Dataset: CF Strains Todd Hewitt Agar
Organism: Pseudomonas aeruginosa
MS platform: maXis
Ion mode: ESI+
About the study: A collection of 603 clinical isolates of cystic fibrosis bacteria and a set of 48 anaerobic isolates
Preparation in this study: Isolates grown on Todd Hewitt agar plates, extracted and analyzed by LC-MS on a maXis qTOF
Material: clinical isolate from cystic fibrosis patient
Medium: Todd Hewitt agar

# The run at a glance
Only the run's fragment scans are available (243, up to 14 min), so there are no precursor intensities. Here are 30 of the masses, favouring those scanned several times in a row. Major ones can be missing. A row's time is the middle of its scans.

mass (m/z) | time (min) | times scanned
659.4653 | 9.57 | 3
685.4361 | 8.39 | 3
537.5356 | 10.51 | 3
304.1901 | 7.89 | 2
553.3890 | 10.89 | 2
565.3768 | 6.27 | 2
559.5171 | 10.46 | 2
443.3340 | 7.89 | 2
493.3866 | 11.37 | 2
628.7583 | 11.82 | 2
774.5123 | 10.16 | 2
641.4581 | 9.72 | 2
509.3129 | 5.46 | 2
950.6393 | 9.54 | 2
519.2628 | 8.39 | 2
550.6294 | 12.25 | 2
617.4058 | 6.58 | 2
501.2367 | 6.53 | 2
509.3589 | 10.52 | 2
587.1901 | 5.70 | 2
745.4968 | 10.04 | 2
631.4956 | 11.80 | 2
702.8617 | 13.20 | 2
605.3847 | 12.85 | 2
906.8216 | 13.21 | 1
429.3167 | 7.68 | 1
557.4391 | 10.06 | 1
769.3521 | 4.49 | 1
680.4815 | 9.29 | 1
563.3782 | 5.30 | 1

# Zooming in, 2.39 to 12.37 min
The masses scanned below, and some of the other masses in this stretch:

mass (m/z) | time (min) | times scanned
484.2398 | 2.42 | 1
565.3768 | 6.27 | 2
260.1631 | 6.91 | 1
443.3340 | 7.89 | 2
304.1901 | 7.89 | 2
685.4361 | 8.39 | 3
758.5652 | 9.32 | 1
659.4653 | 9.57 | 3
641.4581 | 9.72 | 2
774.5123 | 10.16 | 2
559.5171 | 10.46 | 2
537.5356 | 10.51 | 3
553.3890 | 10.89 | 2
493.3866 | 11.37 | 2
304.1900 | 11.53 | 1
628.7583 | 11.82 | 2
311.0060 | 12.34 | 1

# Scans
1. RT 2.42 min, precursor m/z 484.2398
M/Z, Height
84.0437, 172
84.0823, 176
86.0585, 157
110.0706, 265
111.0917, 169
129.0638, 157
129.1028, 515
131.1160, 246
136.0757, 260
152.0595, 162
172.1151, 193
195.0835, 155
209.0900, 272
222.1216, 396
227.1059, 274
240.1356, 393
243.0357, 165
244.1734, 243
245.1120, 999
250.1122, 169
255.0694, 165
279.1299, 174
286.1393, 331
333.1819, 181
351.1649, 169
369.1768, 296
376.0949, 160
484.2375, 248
Low-mass fragments fit 129.1028 C6H13N2O+, 111.0917 C6H11N2+, 86.0585 C4H8NO+.

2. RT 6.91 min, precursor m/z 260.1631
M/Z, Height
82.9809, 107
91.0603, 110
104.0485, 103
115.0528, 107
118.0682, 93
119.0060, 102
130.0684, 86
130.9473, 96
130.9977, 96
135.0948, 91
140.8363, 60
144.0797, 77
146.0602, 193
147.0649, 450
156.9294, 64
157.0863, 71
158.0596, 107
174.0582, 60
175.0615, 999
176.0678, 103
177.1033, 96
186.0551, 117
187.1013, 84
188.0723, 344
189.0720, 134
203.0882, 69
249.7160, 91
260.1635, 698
Likely 2-heptyl-3-hydroxy-4(1H)-Quinolone, CCCCCCCc1nc2ccccc2c(O)c1O or a close isomer (C16H21NO2, [M+H]+). Likely class: Quinolines and derivatives.
Peak assignments: 104.0485 C7H6N+; 115.0528 C9H7+; 144.0797 C10H10N+; 146.0602 C9H8NO+; 158.0596 C10H8NO+; 260.1635 C16H22NO2+ precursor
Possible structures for C16H21NO2 [M+H]+ (probability): 2-heptyl-3-hydroxy-4(1H)-Quinolone, CCCCCCCc1nc2ccccc2c(O)c1O (43%); not listed (57%)

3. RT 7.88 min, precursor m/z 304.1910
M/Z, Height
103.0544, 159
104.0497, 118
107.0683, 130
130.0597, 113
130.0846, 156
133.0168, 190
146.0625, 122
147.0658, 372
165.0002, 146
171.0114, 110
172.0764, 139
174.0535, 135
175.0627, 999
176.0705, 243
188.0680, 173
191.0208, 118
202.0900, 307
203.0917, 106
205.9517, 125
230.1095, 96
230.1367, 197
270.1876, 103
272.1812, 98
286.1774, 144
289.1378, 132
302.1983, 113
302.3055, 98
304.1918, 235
The ion is C18H26NO3+.

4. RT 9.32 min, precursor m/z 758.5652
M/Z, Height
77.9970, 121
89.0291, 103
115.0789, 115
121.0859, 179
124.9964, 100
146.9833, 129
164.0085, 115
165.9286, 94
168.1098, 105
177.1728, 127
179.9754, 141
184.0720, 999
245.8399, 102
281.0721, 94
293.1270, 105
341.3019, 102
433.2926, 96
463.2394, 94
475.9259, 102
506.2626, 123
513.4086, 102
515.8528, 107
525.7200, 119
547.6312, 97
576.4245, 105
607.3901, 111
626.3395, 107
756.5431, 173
Probably PC 34:2, C42H80NO8P, as [M+H]+.
Peak assignments: 77.9970 C4NO+; 121.0859 C5H13O3+; 146.9833 C4H4O4P+; 184.0720 C5H15NO4P+; 293.1270 C16H22O3P+; 341.3019 C21H41O3+; 513.4086 C30H58O4P+

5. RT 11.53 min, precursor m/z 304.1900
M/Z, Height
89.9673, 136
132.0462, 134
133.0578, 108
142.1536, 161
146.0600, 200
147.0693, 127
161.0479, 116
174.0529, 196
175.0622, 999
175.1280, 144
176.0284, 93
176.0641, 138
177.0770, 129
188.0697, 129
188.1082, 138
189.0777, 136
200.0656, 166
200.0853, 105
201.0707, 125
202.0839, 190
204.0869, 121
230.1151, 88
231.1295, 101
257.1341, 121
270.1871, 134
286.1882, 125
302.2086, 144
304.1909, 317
The ion is C18H26NO3+.

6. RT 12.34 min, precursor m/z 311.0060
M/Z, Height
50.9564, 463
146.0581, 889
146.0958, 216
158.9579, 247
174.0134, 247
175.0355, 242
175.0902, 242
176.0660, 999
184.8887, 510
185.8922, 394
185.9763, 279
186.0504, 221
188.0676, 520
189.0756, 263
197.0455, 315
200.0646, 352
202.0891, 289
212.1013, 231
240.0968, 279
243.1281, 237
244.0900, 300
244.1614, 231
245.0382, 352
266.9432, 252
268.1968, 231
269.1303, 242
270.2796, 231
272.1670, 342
Not annotated.

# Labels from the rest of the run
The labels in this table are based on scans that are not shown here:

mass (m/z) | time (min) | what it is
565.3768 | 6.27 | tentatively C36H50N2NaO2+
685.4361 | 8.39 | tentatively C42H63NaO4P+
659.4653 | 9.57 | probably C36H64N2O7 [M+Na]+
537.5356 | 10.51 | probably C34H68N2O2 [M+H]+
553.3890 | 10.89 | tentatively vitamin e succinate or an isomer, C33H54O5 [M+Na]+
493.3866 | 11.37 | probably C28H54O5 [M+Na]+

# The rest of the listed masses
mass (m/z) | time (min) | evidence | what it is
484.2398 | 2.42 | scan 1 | no label
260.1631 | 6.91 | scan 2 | likely 2-heptyl-3-hydroxy-4(1H)-Quinolone or an isomer, C16H21NO2 [M+H]+
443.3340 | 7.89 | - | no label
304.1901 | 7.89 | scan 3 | probably C18H26NO3+
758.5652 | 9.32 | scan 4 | likely PC 34:2, C42H80NO8P [M+H]+
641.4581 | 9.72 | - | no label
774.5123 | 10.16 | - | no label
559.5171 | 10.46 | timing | probably [M+Na]+ of the molecule that gives 537.5356 (C34H68N2O2)
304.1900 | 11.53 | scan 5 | probably C18H26NO3+
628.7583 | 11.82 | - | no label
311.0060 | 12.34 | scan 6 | no label

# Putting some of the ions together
- At 10.51 min, 2 masses probably come from one molecule, C34H68N2O2: 537.5356 [M+H]+ and 559.5171 [M+Na]+.